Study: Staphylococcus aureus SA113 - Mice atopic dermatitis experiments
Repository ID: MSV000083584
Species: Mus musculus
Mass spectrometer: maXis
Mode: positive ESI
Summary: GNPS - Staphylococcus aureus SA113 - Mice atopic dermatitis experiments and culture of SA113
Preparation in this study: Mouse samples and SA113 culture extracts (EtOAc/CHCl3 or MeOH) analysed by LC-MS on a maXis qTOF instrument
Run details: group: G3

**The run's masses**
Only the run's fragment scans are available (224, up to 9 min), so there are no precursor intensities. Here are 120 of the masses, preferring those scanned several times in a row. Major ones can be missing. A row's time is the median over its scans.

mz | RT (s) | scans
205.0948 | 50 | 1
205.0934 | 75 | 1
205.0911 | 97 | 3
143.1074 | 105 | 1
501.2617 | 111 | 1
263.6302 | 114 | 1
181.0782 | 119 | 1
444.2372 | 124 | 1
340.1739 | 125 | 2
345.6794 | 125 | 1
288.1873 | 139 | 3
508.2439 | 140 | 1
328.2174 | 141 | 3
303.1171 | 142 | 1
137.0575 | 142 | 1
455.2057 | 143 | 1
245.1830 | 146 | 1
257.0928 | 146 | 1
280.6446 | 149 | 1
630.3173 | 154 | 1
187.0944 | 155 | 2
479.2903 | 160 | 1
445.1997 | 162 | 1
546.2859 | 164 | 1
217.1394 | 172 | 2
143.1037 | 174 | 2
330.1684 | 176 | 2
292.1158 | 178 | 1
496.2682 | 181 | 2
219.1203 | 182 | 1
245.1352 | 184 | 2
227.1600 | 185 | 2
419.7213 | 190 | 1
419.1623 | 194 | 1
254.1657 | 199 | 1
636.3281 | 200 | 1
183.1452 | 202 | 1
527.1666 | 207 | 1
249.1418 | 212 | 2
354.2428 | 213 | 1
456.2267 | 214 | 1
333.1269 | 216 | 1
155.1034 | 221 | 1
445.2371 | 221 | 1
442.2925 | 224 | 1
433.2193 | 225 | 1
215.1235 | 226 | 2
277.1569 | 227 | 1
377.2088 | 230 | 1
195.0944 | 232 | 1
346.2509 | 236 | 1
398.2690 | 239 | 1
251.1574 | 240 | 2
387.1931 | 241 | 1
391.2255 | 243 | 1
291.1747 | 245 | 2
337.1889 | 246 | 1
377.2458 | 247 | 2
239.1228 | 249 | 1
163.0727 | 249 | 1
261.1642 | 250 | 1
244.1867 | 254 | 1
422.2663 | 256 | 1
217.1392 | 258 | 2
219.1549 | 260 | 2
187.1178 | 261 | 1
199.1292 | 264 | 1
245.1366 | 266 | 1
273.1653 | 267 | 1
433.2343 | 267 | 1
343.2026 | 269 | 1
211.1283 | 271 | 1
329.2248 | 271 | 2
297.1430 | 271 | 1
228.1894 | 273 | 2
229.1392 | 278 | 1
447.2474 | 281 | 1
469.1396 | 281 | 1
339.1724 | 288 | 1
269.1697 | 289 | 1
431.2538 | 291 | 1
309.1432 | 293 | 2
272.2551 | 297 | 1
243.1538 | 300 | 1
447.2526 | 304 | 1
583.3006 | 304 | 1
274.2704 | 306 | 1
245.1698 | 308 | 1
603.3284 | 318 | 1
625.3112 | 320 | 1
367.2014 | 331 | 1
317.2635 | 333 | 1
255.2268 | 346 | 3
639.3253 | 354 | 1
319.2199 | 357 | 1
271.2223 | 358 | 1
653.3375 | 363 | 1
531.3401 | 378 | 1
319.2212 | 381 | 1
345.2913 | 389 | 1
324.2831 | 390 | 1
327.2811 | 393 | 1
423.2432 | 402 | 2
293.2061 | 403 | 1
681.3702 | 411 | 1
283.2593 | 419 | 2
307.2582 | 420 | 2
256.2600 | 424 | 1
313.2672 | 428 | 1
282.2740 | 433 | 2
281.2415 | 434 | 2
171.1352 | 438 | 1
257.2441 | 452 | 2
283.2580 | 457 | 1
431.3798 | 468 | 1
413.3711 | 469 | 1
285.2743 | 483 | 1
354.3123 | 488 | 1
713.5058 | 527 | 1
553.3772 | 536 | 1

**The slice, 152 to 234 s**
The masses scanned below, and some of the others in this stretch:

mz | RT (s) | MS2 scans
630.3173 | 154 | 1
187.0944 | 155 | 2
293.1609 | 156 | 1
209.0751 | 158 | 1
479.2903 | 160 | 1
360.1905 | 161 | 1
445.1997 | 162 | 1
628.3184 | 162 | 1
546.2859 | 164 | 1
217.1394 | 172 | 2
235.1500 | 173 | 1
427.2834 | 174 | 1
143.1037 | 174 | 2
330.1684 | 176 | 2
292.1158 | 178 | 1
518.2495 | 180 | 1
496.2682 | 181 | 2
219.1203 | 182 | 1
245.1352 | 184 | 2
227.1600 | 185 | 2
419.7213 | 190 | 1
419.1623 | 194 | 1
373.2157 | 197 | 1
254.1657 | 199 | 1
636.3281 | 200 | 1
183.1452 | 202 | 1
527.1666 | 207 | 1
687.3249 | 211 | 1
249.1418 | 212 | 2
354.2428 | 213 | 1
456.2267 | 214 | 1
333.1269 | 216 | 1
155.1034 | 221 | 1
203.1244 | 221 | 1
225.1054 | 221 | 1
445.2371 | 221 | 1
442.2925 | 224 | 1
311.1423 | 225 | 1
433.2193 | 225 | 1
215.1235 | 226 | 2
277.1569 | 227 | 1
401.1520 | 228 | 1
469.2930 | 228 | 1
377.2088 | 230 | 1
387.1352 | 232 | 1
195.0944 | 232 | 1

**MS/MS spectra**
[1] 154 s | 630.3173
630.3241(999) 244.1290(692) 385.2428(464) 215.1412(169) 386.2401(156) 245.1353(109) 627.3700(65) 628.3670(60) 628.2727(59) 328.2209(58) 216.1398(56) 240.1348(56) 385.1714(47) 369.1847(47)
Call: Tentative composition C30H44N7O8+. The call may need more than this one scan. Estimated probability 0.55.
Candidates for C30H43N7O8 [M+H]+, with the chance of each:
11% NCCCCC(NC(=O)C1CCC(=O)N1)C(=O)NC(Cc1ccccc1)C(=O)N1CCCC1C(=O)NC(CCC(N)=O)C(=O)O (in silico)
89% something else
Peak formulas, by exact mass:
m/z 215.1412 C10H19N2O3+
m/z 216.1398 C14H18NO+
m/z 240.1348 C11H18N3O3+
m/z 369.1847 C21H25N2O4+
m/z 385.1714 C16H25N4O7+
m/z 630.3241 C30H44N7O8+ precursor

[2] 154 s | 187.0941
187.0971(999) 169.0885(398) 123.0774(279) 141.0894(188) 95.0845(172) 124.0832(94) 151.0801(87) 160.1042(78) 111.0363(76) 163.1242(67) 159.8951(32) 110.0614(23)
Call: Tentative composition C9H15O4+. This scan alone may not settle the call.

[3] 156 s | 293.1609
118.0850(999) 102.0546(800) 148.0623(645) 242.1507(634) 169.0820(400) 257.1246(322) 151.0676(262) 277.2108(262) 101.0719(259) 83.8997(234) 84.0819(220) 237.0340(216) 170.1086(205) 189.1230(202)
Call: Fragments with one fitting formula: 118.0850 C5H12NO2+, 102.0546 C4H8NO2+, 101.0719 C4H9N2O+, 84.0819 C5H10N+. No confident formula. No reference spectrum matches.

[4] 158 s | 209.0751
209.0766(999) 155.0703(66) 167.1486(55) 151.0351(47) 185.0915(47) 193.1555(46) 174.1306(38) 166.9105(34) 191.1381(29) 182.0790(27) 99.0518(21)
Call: Tentative composition C9H14NaO4+. This ion alone may not settle the call.

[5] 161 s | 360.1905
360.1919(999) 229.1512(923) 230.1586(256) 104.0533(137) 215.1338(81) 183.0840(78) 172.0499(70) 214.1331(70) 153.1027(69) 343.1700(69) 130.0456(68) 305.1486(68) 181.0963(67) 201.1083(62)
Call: Tentative composition C16H30N3O4S+. Estimated probability 0.58.
Candidates for C16H29N3O4S [M+H]+, with the chance of each:
41% Met-Pro-Ile, CCC(C)C(NC(=O)C1CCCN1C(=O)C(N)CCSC)C(=O)O
3% Met-Pro-Leu, CSCCC(N)C(=O)N1CCCC1C(=O)NC(CC(C)C)C(=O)O
56% something else
Peak formulas, by exact mass:
m/z 104.0533 C4H10NS+
m/z 153.1027 C8H13N2O+
m/z 172.0499 C9H6N3O+
m/z 181.0963 C9H13N2O2+
m/z 183.0840 C10H15OS+
m/z 214.1331 C13H16N3+
m/z 230.1586 C12H24NOS+
m/z 343.1700 C16H27N2O4S+ (NH3 lost)
m/z 360.1919 C16H30N3O4S+ precursor

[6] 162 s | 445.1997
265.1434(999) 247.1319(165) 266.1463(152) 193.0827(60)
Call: Tentatively dihydrophaseic acid 4-O-glucoside, CC(C=CC1(O)C2(C)COC1(C)CC(OC1OC(CO)C(O)C(O)C1O)C2)=CC(=O)O or a related isomer (C21H32O10, [M+H]+). Estimated probability 0.70. Class: Prenol lipids.
Peak formulas, by exact mass:
m/z 247.1319 C15H19O3+
m/z 265.1434 C15H21O4+

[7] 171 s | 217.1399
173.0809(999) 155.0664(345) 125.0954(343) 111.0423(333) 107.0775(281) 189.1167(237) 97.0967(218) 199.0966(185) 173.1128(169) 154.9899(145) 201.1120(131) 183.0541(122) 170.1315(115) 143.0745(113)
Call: Tentative composition C11H21O4+. This ion alone may not settle the call.

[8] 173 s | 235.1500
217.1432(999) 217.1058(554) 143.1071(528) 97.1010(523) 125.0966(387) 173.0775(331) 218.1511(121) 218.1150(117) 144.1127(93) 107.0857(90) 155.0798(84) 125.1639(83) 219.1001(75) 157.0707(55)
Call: Tentatively the lipid MG 8:0;O (C11H22O5, [M+H]+). Estimated probability 0.78.
Peak formulas, by exact mass:
m/z 97.1010 C7H13+
m/z 107.0857 C8H11+
m/z 125.0966 C8H13O+
m/z 143.1071 C8H15O2+ (C3H8O3 lost)
m/z 217.1432 C11H21O4+ (H2O lost)

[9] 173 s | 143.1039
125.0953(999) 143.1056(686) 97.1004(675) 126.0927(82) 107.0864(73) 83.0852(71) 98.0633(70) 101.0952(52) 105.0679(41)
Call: Neutral losses: H2O to 125.0953, CH2O2 to 97.1004. Fragments with one fitting formula: 97.1004 C7H13+. No confident formula. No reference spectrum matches.

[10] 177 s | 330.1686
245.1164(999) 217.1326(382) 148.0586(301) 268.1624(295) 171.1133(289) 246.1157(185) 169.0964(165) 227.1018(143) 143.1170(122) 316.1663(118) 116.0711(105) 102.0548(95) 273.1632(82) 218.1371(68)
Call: Fragments with one fitting formula: 116.0711 C5H10NO2+, 102.0548 C4H8NO2+. No confident formula. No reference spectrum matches.

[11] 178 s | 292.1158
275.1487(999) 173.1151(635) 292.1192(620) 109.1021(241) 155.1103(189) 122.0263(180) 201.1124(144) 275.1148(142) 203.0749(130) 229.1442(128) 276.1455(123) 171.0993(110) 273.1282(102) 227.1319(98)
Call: Fragments with one fitting formula: 109.1021 C8H13+. No confident formula. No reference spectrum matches.

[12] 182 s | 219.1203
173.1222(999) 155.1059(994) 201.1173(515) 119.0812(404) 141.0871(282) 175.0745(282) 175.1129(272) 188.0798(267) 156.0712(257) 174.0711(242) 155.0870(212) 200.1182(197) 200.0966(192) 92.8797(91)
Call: Neutral losses: CH5N to 188.0798, CH2O2 + H2O to 155.1059. No confident formula. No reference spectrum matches.

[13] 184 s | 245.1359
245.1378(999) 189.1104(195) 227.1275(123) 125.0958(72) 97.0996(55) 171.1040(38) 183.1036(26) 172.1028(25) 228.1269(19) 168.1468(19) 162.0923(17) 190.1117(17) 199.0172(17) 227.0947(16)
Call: Composition C12H21O5+; not identified further. This scan alone may not settle the call.

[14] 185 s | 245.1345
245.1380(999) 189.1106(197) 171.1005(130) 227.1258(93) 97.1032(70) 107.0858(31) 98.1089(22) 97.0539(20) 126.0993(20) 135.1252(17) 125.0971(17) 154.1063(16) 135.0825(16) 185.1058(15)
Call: Composition C12H21O5+; not identified further. Estimated probability 1.00.
Peak formulas, by exact mass:
m/z 107.0858 C8H11+
m/z 125.0971 C8H13O+
m/z 171.1005 C9H15O3+ (C3H6O2 lost)
m/z 189.1106 C9H17O4+ (C3H4O lost)
m/z 245.1380 C12H21O5+ precursor

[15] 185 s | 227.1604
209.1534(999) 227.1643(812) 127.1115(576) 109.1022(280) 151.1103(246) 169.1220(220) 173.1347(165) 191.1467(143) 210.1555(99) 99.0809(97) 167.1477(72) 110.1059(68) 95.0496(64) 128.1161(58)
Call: C13H23O3+; most likely C13H22O3 as [M+H]+. No structure assigned. Estimated probability 0.93.
Peak formulas, by exact mass:
m/z 95.0496 C6H7O+
m/z 99.0809 C6H11O+
m/z 109.1022 C8H13+
m/z 127.1115 C8H15O+
m/z 169.1220 C10H17O2+ (C3H6O lost)
m/z 173.1347 C13H17+ (3 H2O lost)
m/z 209.1534 C13H21O2+ (H2O lost)
m/z 227.1643 C13H23O3+ precursor

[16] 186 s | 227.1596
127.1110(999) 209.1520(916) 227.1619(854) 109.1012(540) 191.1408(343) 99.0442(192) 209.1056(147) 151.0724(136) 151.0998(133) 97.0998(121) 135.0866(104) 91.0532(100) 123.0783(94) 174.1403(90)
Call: Neutral losses: H2O to 209.1520, 2 H2O to 191.1408. Ranked ion formulas (unconfirmed): C11H24NaO3+ 0.19. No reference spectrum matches.

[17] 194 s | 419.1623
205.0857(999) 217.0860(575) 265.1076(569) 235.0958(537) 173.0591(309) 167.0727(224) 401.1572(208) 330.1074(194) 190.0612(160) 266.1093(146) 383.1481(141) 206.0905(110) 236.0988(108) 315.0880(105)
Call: Neutral losses: H2O to 401.1572, 2 H2O to 383.1481. Ranked ion formulas (unconfirmed): C17H27N2O10+ 0.14. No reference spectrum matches.

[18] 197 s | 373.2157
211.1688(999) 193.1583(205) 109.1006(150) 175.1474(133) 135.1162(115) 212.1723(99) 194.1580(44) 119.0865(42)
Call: Tentatively CC1=C(CCC(C)OC2OC(CO)C(O)C(O)C2O)C(C)(C)CC(=O)C1 or a related isomer (C19H32O7, [M+H]+). Estimated probability 0.54. Class: Fatty Acyls.
Peak formulas, by exact mass:
m/z 109.1006 C8H13+
m/z 119.0865 C9H11+
m/z 135.1162 C10H15+
m/z 175.1474 C13H19+
m/z 193.1583 C13H21O+
m/z 211.1688 C13H23O2+

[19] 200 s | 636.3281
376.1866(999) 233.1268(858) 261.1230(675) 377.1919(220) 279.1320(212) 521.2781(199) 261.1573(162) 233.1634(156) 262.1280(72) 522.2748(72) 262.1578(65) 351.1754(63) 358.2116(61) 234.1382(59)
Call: C34H46N5O7+; most likely C34H45N5O7 as [M+H]+. No structure assigned. Estimated probability 0.97.
Candidates for C34H45N5O7 [M+H]+, with the chance of each:
7% CCC(C)C(NC(=O)C(N)Cc1ccccc1)C(=O)N1CCCC1C(=O)NC(Cc1ccc(O)cc1)C(=O)N1CCCC1C(=O)O (in silico)
5% CC(C)CC(NC(=O)C(N)Cc1ccccc1)C(=O)N1CCCC1C(=O)NC(Cc1ccc(O)cc1)C(=O)N1CCCC1C(=O)O (in silico)
88% something else
Peak formulas, by exact mass:
m/z 261.1230 C14H17N2O3+
m/z 261.1573 C10H21N4O4+
m/z 351.1754 C26H23O+
m/z 521.2781 C29H37N4O5+

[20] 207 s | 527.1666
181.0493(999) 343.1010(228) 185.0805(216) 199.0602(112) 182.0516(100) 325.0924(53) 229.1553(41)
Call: Tentatively COc1cc(C(=O)OCC2OC(Oc3cc(OC)c(OC)c(OC)c3)C(O)C(O)C2O)cc(OC)c1O or a related isomer (C24H30O13, [M+H]+). Estimated probability 0.53. Class: Tannins.
Candidates for C24H30O13 [M+H]+, with the chance of each:
12% COc1cc(C(=O)OCC2OC(Oc3cc(OC)c(OC)c(OC)c3)C(O)C(O)C2O)cc(OC)c1O
4% COc1cc(OC)c(OC2OC(COC(=O)c3cc(OC)c(O)c(OC)c3)C(O)C(O)C2O)c(OC)c1 (in silico)
84% something else
Peak formulas, by exact mass:
m/z 181.0493 C9H9O4+
m/z 185.0805 C9H13O4+
m/z 199.0602 C9H11O5+
m/z 325.0924 C15H17O8+
m/z 343.1010 C15H19O9+

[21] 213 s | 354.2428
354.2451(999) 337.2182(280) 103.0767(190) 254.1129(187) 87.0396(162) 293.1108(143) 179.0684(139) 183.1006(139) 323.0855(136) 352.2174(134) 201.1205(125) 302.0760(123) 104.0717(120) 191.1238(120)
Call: Neutral losses: NH3 to 337.2182. Fragments with one fitting formula: 104.0717 C4H10NO2+. No confident formula. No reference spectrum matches.

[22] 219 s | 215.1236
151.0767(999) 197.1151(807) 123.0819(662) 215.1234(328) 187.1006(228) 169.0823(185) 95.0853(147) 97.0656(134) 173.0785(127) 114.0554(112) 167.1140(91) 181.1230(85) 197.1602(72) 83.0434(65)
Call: Neutral losses: H2O to 197.1151, C3H6 to 173.0785, C2H6O to 169.0823. No confident formula. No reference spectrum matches.

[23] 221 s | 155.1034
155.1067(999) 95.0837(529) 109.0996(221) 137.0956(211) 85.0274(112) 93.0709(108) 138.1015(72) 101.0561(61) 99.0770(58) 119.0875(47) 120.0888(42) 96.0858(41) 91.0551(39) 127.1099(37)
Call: Neutral losses: CH2O2 to 109.0996, C2H4O2 to 95.0837. No confident formula. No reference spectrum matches.

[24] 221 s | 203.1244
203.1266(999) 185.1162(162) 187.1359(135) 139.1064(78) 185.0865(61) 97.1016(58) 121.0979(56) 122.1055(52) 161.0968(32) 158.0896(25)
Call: Tentative composition C10H19O4+. This ion alone may not settle the call.

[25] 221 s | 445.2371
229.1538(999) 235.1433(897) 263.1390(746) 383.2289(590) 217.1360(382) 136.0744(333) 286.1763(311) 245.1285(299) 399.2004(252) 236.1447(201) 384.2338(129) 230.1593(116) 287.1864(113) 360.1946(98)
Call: Neutral losses: C2H6O to 399.2004. No confident formula. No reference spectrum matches.

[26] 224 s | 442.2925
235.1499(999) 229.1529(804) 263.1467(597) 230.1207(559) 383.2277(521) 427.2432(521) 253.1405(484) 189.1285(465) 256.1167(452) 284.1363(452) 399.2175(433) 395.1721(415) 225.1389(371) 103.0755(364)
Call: No confident formula. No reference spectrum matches.

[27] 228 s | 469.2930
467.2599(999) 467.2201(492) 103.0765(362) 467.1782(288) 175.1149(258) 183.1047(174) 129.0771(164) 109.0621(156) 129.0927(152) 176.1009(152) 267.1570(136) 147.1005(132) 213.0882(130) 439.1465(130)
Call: Fragments with one fitting formula: 129.0927 C7H13O2+. No confident formula. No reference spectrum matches.

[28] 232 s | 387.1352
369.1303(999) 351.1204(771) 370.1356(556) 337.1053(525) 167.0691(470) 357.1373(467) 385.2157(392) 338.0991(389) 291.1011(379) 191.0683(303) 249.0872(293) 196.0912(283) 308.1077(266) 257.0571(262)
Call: Neutral losses: H2O to 369.1303, 2 H2O to 351.1204. Ranked ion formulas (unconfirmed): C20H23N2O4S+ 0.34. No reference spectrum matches.

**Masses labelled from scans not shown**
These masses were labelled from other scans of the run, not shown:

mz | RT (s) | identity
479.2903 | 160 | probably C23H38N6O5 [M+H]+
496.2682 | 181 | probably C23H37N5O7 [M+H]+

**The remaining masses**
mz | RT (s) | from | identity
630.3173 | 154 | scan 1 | tentatively C30H44N7O8+
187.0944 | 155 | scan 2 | tentatively C9H15O4+
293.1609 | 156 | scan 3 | unlabelled
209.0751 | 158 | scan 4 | tentatively C9H14NaO4+
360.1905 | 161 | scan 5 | tentatively C16H30N3O4S+
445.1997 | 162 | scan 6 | tentatively dihydrophaseic acid 4-O-glucoside or an isomer, C21H32O10 [M+H]+
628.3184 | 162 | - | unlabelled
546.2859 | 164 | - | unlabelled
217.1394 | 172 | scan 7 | tentatively C11H21O4+
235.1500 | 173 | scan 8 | tentatively MG 8:0;O, C11H22O5 [M+H]+
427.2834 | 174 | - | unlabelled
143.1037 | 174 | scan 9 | unlabelled
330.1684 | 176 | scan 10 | unlabelled
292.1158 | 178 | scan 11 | unlabelled
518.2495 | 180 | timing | probably [M+Na]+ of the molecule that gives 496.2682 (C23H37N5O7)
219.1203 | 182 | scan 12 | unlabelled
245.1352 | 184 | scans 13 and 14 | probably C12H21O5+
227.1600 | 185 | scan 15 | probably C13H22O3 [M+H]+
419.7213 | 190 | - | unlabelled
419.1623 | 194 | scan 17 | unlabelled
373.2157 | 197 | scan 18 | tentatively CC1=C(CCC(C)OC2OC(CO)C(O)C(O)C2O)C(C)(C)CC(=O)C1 or an isomer, C19H32O7 [M+H]+
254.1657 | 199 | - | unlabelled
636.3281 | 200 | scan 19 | probably C34H45N5O7 [M+H]+
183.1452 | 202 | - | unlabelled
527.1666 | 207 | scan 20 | tentatively COc1cc(C(=O)OCC2OC(Oc3cc(OC)c(OC)c(OC)c3)C(O)C(O)C2O)cc(OC)c1O or an isomer, C24H30O13 [M+H]+
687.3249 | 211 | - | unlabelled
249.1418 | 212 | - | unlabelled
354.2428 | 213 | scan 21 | unlabelled
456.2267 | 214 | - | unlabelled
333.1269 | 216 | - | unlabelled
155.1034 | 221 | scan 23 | unlabelled
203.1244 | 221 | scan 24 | tentatively C10H19O4+
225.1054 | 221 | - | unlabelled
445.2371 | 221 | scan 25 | unlabelled
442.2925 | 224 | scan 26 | unlabelled
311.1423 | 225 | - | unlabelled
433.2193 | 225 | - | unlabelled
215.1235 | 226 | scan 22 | unlabelled
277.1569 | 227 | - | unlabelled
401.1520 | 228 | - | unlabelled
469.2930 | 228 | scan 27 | unlabelled
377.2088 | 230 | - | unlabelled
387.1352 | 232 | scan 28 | unlabelled
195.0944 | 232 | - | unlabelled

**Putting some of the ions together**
- At 181 s, 2 masses probably come from one molecule, C23H37N5O7: 496.2682 [M+H]+ and 518.2495 [M+Na]+.